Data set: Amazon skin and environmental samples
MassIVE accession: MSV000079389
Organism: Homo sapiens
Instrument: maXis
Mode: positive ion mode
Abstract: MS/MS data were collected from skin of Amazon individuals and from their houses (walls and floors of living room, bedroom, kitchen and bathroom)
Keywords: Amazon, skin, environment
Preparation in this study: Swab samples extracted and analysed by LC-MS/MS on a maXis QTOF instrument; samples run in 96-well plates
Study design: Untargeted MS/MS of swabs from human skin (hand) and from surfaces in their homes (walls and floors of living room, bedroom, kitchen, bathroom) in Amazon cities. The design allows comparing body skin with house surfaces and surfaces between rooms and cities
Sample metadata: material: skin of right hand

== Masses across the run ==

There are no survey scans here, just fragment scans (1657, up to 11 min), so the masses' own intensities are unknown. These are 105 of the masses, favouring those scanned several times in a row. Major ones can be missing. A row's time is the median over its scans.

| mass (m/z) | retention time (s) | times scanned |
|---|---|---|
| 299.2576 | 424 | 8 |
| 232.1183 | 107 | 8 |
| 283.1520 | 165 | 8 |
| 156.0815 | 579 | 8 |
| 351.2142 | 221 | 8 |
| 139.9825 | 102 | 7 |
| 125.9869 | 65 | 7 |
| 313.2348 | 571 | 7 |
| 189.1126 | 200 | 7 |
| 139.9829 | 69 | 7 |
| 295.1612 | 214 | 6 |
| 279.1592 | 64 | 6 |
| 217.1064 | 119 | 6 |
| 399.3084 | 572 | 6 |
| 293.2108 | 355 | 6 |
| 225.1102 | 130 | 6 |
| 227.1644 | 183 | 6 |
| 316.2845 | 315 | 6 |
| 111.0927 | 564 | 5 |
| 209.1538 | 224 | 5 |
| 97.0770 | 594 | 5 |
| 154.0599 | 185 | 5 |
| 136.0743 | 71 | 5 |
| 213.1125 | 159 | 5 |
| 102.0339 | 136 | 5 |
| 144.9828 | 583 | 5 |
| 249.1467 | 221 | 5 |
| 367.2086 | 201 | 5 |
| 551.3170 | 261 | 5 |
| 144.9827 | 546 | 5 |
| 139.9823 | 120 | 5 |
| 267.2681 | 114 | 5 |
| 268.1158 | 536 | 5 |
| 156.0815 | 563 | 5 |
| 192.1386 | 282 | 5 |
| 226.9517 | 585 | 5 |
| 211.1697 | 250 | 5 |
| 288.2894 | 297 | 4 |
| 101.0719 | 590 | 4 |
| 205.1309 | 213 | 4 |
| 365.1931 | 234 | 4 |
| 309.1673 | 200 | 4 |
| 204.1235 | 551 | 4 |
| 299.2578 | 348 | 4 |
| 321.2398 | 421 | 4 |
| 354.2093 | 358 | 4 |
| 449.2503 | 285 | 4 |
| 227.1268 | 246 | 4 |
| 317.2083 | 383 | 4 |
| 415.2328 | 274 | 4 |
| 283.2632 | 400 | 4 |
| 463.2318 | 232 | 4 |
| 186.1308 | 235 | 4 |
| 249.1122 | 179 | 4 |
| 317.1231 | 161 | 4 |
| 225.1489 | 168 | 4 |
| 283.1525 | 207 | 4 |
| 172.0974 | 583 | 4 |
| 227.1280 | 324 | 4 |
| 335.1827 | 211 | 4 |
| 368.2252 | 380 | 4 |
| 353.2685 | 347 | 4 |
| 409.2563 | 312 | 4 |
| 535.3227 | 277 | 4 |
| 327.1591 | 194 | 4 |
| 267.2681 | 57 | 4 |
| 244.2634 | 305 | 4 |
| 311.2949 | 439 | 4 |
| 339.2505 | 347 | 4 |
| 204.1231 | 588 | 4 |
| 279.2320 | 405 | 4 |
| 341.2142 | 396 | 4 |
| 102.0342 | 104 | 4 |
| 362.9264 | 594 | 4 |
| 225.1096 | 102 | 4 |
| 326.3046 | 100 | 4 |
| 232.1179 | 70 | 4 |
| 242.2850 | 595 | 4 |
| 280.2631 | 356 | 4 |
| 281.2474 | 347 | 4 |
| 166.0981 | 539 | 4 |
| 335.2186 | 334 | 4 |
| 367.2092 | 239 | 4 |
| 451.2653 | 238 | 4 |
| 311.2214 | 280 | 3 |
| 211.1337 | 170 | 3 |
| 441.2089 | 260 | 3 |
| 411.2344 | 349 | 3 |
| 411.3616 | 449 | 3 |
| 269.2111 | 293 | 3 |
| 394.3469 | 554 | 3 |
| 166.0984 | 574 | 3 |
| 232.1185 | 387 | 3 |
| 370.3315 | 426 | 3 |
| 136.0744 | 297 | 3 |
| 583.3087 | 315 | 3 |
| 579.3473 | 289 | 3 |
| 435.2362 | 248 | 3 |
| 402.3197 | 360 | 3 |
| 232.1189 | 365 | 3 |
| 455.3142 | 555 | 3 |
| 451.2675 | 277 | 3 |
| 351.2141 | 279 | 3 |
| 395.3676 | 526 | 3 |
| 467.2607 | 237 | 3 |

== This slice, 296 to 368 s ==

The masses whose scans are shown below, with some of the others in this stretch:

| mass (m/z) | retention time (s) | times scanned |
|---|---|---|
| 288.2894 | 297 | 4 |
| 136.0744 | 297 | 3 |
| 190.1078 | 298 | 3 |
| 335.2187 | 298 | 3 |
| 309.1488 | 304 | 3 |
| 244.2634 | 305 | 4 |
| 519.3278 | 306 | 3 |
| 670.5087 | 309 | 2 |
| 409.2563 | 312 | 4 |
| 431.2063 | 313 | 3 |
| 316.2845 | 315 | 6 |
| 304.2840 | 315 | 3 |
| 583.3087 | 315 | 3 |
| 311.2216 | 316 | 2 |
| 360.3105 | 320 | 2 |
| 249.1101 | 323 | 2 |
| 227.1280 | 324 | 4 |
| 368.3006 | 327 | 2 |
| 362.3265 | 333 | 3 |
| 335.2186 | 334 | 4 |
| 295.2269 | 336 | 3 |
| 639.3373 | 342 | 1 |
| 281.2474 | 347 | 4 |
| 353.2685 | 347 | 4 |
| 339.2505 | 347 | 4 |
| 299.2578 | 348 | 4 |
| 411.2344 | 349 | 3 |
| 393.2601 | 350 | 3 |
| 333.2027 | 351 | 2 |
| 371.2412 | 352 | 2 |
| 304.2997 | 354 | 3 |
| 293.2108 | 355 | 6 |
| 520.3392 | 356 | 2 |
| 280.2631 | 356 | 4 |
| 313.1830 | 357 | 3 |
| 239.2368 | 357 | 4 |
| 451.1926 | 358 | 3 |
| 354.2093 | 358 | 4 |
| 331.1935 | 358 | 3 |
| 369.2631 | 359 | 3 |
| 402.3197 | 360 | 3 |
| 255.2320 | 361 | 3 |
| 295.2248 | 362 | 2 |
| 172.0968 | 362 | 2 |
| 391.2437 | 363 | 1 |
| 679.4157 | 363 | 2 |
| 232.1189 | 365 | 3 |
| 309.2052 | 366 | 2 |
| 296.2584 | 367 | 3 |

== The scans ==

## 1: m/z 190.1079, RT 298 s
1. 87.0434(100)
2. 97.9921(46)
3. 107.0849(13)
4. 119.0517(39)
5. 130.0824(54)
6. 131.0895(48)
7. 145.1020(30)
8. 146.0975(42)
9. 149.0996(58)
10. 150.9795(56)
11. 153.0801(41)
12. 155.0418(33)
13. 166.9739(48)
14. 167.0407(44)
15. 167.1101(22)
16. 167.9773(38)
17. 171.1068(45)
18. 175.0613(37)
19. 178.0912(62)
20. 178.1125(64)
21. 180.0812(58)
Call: Tentative composition C8H16NO4+. This scan alone may not settle the call. Some main peaks are unassigned, so the spectrum may be mixed.

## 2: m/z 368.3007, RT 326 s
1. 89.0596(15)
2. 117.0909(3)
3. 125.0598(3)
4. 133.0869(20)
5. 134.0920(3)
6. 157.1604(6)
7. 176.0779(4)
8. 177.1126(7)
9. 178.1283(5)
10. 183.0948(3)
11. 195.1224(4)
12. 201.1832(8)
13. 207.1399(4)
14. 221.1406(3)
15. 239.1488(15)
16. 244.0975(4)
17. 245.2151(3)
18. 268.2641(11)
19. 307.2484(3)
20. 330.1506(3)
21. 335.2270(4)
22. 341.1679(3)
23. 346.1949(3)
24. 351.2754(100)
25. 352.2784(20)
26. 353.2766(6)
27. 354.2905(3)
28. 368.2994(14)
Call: Ion C18H42NO6+, likely [M+NH4]+ of C18H38O6; structure open. Likely class: Organooxygen compounds.
Possible structures for C18H38O6 [M+NH4]+ (probability):
27% 3,6,9,12,15-Pentaoxatricosan-1-ol, CCCCCCCCOCCOCCOCCOCCOCCO
8% CCC(C)CCCCOCCOCCOCCOCCOCCO
5% CC(C)CCCCCOCCOCCOCCOCCOCCO
4% CCCCC(C)CCOCCOCCOCCOCCOCCO
56% none of these
Peak formulas, by exact mass:
89.0596 = C4H9O2+
133.0869 = C6H13O3+
177.1126 = C8H17O4+
195.1224 = C8H19O5+
239.1488 = C10H23O6+
268.2641 = C17H34NO+
351.2754 = C18H39O6+ (loss of NH3)
368.2994 = C18H42NO6+ (precursor)

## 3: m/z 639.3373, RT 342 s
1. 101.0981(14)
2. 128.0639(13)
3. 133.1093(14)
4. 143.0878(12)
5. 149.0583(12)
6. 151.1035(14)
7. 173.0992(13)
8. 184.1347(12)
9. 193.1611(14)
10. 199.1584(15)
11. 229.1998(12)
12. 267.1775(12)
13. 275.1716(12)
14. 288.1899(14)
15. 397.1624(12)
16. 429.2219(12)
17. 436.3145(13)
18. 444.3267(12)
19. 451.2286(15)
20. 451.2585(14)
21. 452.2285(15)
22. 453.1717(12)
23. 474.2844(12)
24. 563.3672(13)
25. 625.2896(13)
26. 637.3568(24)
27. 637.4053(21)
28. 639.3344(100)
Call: Ion formula C31H52NaO12+; adduct and structure open. This ion alone may not settle the call. Some main peaks are unassigned, so the spectrum may be mixed.

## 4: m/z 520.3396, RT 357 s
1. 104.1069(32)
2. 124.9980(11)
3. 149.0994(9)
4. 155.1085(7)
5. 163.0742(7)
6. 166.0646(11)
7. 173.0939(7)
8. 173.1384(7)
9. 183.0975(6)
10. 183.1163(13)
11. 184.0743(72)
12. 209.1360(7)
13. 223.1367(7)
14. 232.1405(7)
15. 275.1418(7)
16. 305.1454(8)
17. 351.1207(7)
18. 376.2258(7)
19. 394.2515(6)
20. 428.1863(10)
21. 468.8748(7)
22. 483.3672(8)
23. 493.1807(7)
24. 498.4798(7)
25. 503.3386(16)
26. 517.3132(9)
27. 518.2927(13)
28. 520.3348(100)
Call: LPC 18:2, C26H50NO7P, [M+H]+; lysophosphatidylcholine by its class-specific fragments. Double-bond position and branching are not determined.
Peak formulas, by exact mass:
104.1069 = C5H14NO+
166.0646 = C12H8N+
183.1163 = C14H15+
184.0743 = C5H15NO4P+
376.2258 = C18H35NO5P+
520.3348 = C26H51NO7P+ (precursor)

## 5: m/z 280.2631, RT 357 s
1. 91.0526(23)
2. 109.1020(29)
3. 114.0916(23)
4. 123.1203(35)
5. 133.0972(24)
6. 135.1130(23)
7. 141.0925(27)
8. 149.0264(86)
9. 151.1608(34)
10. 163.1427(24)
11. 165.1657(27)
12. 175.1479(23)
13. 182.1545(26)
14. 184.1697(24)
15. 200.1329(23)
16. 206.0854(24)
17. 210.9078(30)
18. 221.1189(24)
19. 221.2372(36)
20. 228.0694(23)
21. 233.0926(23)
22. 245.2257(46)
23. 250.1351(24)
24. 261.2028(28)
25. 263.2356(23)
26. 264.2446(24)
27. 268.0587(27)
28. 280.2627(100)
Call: Tentative composition C18H34NO+. Some main peaks are unassigned, so the spectrum may be mixed.

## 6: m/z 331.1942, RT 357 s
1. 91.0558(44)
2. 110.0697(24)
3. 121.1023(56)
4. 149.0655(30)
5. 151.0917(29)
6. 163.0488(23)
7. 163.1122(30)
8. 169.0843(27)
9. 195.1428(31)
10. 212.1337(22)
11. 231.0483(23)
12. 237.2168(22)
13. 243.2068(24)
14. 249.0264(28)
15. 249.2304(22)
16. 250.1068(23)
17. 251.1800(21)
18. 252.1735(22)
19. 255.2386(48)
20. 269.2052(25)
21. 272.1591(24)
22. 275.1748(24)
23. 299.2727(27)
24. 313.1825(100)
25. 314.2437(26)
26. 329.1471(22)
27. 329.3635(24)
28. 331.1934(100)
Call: Precursor loses H2O to 313.1825.

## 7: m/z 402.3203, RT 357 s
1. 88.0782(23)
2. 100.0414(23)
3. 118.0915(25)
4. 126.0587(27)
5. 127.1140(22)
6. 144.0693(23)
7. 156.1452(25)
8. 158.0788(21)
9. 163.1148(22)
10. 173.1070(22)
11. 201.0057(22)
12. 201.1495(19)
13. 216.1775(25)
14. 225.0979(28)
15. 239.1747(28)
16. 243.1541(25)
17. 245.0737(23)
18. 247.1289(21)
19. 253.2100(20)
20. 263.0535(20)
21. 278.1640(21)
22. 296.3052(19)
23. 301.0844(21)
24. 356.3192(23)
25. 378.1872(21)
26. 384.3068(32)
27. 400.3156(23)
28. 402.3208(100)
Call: Tentative composition C22H44NO5+. This scan alone may not settle the call. Some main peaks are unassigned, so the spectrum may be mixed.

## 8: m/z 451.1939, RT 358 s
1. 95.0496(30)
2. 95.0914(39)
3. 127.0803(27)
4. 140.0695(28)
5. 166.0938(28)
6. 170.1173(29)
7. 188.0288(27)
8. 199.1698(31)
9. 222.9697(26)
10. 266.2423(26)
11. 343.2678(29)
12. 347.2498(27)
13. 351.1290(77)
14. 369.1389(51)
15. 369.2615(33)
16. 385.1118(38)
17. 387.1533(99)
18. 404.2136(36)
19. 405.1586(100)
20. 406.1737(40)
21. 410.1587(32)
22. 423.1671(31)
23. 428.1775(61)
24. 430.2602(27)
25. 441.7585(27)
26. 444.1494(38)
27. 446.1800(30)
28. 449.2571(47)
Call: Precursor loses CH3NO to 406.1737. Small ions: 95.0496 C6H7O+.

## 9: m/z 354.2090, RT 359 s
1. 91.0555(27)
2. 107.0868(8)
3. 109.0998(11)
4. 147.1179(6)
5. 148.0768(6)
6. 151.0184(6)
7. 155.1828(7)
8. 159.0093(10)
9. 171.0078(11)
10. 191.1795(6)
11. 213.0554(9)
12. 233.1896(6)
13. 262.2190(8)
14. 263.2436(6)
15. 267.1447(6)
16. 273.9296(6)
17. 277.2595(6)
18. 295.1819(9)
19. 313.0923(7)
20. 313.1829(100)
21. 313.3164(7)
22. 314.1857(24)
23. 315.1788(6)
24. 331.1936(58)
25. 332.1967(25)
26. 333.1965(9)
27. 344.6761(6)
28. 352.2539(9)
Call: Tentative composition C22H28NO3+. This scan alone may not settle the call.

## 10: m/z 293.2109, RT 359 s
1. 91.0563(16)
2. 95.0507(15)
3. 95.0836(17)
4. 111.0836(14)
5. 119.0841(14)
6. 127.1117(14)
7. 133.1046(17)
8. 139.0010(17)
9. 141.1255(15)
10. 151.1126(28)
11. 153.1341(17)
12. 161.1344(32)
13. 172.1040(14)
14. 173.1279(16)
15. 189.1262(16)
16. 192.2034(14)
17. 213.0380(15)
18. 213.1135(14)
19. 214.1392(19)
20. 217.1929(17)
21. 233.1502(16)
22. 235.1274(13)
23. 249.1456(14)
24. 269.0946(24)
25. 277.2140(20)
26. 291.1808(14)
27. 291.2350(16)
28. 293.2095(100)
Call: Ion formula C18H29O3+; adduct and structure open. This scan alone may not settle the call. Some main peaks are unassigned, so the spectrum may be mixed.

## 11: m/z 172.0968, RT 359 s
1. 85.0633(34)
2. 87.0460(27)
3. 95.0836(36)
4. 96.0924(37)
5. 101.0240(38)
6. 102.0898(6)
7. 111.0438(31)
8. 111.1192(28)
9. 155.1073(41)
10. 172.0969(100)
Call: Tentative composition C8H14NO3+.

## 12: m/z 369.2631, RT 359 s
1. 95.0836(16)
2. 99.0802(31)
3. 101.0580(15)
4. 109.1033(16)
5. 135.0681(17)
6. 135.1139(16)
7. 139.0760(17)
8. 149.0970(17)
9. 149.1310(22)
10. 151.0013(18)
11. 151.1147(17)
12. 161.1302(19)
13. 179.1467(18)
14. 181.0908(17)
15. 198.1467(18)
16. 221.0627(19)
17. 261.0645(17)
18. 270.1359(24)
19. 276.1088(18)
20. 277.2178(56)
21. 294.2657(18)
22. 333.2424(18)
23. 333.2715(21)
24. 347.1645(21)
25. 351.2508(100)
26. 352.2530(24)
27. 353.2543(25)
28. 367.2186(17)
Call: Ion formula C21H37O5+; adduct and structure open. Some main peaks are unassigned, so the spectrum may be mixed.

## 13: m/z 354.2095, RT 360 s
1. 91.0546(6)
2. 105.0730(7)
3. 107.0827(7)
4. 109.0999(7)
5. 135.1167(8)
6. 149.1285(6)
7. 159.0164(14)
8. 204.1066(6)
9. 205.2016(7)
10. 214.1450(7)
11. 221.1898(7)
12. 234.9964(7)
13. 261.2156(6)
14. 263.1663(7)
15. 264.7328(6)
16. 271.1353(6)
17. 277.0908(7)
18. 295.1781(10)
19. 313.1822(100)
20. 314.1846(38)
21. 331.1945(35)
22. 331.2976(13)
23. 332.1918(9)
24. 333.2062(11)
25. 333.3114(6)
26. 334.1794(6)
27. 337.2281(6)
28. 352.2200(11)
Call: Tentative composition C22H28NO3+. This scan alone may not settle the call.

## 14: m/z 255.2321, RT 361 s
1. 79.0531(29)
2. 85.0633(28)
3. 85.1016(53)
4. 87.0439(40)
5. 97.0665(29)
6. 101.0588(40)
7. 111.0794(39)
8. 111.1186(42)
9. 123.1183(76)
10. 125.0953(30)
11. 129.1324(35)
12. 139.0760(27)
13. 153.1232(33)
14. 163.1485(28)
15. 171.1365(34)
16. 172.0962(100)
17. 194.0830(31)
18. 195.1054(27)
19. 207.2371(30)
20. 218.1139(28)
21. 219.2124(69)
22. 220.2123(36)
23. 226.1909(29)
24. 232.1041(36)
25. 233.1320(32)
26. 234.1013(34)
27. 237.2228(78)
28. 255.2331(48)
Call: Ion formula C16H31O2+; adduct and structure open. This scan alone may not settle the call.

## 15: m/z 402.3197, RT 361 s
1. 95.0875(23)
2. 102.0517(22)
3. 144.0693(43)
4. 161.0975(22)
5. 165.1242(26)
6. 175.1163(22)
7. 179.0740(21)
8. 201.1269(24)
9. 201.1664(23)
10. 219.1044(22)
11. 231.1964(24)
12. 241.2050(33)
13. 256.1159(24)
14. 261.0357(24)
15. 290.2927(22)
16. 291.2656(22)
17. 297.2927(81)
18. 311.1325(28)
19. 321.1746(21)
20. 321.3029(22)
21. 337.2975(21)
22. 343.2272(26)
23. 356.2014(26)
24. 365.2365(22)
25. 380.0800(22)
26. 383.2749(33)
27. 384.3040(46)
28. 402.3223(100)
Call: Tentative composition C22H44NO5+. This scan alone may not settle the call. Some main peaks are unassigned, so the spectrum may be mixed.

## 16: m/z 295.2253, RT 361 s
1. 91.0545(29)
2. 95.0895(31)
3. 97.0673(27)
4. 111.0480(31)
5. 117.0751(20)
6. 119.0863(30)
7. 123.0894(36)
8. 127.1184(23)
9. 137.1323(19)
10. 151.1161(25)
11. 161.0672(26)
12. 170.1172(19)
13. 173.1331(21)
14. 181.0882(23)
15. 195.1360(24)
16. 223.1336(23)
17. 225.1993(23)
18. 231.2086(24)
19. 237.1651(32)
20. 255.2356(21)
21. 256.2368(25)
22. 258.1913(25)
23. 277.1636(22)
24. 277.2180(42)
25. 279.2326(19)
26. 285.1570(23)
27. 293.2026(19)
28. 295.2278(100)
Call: Tentative composition C18H31O3+. This scan alone may not settle the call. Some main peaks are unassigned, so the spectrum may be mixed.

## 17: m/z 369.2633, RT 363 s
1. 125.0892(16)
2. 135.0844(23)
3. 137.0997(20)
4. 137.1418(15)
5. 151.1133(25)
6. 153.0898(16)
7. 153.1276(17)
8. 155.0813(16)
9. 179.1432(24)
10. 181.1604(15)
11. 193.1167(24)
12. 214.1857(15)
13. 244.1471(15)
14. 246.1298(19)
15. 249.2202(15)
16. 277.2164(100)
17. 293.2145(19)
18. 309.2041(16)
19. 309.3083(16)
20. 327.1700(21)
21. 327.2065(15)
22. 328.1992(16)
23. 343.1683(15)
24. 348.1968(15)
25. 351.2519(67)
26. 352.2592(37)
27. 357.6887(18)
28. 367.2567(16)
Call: Ion formula C21H37O5+; adduct and structure open. Some main peaks are unassigned, so the spectrum may be mixed.

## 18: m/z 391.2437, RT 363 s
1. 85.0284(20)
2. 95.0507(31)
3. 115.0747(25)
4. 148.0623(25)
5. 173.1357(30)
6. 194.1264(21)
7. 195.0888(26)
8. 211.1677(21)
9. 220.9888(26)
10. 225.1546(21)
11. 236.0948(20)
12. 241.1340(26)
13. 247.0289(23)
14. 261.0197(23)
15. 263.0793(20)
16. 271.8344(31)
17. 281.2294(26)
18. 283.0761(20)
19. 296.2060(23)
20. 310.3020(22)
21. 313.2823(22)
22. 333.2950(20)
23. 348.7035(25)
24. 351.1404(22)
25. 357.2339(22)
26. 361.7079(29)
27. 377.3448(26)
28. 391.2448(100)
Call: Ion formula C21H36NaO5+; adduct and structure open. This ion alone may not settle the call. Some main peaks are unassigned, so the spectrum may be mixed.

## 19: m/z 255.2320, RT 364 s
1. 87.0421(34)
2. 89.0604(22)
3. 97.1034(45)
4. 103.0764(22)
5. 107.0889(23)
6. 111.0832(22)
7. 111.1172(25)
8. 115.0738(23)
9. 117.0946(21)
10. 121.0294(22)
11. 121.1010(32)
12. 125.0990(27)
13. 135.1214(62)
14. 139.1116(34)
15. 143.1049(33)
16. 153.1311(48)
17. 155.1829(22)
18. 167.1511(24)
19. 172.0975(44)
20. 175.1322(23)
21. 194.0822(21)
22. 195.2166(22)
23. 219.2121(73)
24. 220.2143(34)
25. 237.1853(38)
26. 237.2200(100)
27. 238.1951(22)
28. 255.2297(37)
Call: Ion formula C16H31O2+; adduct and structure open. Some main peaks are unassigned, so the spectrum may be mixed.

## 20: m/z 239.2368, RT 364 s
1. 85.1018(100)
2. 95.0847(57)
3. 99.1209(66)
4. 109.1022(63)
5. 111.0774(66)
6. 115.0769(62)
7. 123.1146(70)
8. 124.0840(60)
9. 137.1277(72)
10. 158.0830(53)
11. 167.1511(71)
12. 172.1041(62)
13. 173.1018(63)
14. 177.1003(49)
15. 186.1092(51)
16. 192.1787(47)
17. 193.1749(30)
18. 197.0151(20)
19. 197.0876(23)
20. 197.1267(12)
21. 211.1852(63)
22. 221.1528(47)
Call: Ion C16H31O+, likely [M+H]+ of C16H30O; structure open. Some main peaks are unassigned, so the spectrum may be mixed.

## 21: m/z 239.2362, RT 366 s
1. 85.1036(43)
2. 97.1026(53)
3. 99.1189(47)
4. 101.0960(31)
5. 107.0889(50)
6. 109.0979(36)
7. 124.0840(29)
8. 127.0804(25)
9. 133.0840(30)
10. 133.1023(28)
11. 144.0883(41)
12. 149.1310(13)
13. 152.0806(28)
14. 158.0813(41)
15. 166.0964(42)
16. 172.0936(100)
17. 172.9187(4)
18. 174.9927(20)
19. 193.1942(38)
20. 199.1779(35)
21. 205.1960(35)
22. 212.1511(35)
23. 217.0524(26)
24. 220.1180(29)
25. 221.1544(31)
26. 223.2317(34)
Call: Tentative composition C16H31O+. This scan alone may not settle the call. Some main peaks are unassigned, so the spectrum may be mixed.

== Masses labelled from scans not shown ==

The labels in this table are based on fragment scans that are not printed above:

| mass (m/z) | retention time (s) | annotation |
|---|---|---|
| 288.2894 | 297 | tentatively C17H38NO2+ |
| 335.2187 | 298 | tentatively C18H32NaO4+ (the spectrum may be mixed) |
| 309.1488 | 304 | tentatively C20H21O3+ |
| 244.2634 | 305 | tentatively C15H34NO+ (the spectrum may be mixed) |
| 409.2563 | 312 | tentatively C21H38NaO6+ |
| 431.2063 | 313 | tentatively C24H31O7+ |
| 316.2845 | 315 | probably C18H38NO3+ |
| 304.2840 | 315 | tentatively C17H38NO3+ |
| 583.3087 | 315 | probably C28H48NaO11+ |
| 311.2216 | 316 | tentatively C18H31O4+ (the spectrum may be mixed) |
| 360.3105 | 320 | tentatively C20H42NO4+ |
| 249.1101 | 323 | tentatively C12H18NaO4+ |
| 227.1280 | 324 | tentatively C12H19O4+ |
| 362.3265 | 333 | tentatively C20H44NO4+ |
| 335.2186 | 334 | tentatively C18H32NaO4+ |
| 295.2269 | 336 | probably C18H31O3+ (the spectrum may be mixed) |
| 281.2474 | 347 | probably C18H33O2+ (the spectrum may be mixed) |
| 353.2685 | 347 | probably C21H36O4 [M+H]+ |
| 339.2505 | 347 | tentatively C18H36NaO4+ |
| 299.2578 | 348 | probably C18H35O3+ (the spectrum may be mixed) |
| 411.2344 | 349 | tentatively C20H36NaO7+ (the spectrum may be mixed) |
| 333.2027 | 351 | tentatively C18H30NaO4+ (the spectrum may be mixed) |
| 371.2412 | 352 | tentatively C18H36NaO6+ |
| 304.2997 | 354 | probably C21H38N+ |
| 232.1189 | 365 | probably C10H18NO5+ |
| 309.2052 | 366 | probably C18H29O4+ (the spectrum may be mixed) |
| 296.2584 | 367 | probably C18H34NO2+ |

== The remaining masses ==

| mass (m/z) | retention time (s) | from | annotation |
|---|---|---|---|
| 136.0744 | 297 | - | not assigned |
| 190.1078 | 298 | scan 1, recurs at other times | tentatively C8H16NO4+ (the spectrum may be mixed) (perhaps background, or a peak's tail) |
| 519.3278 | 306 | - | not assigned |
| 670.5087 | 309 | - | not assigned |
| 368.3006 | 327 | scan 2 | probably C18H38O6 [M+NH4]+ |
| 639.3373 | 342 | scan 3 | probably C31H52NaO12+ (the spectrum may be mixed) |
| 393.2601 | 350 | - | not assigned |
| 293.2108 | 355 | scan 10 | probably C18H29O3+ (the spectrum may be mixed) |
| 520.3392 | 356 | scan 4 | LPC 18:2, C26H50NO7P [M+H]+ |
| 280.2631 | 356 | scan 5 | tentatively C18H34NO+ (the spectrum may be mixed) |
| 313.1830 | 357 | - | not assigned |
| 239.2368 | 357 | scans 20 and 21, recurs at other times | probably C16H30O [M+H]+ (the spectrum may be mixed) (perhaps background, or a peak's tail) |
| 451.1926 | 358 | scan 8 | not assigned |
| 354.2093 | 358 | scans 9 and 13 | tentatively C22H28NO3+ |
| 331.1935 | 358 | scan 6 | not assigned |
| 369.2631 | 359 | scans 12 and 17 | probably C21H37O5+ (the spectrum may be mixed) |
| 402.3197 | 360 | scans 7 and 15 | tentatively C22H44NO5+ (the spectrum may be mixed) |
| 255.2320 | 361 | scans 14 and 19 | probably C16H31O2+ |
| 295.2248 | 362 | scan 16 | tentatively C18H31O3+ (the spectrum may be mixed) |
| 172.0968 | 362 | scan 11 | tentatively C8H14NO3+ |
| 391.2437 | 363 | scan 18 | probably C21H36NaO5+ (the spectrum may be mixed) |
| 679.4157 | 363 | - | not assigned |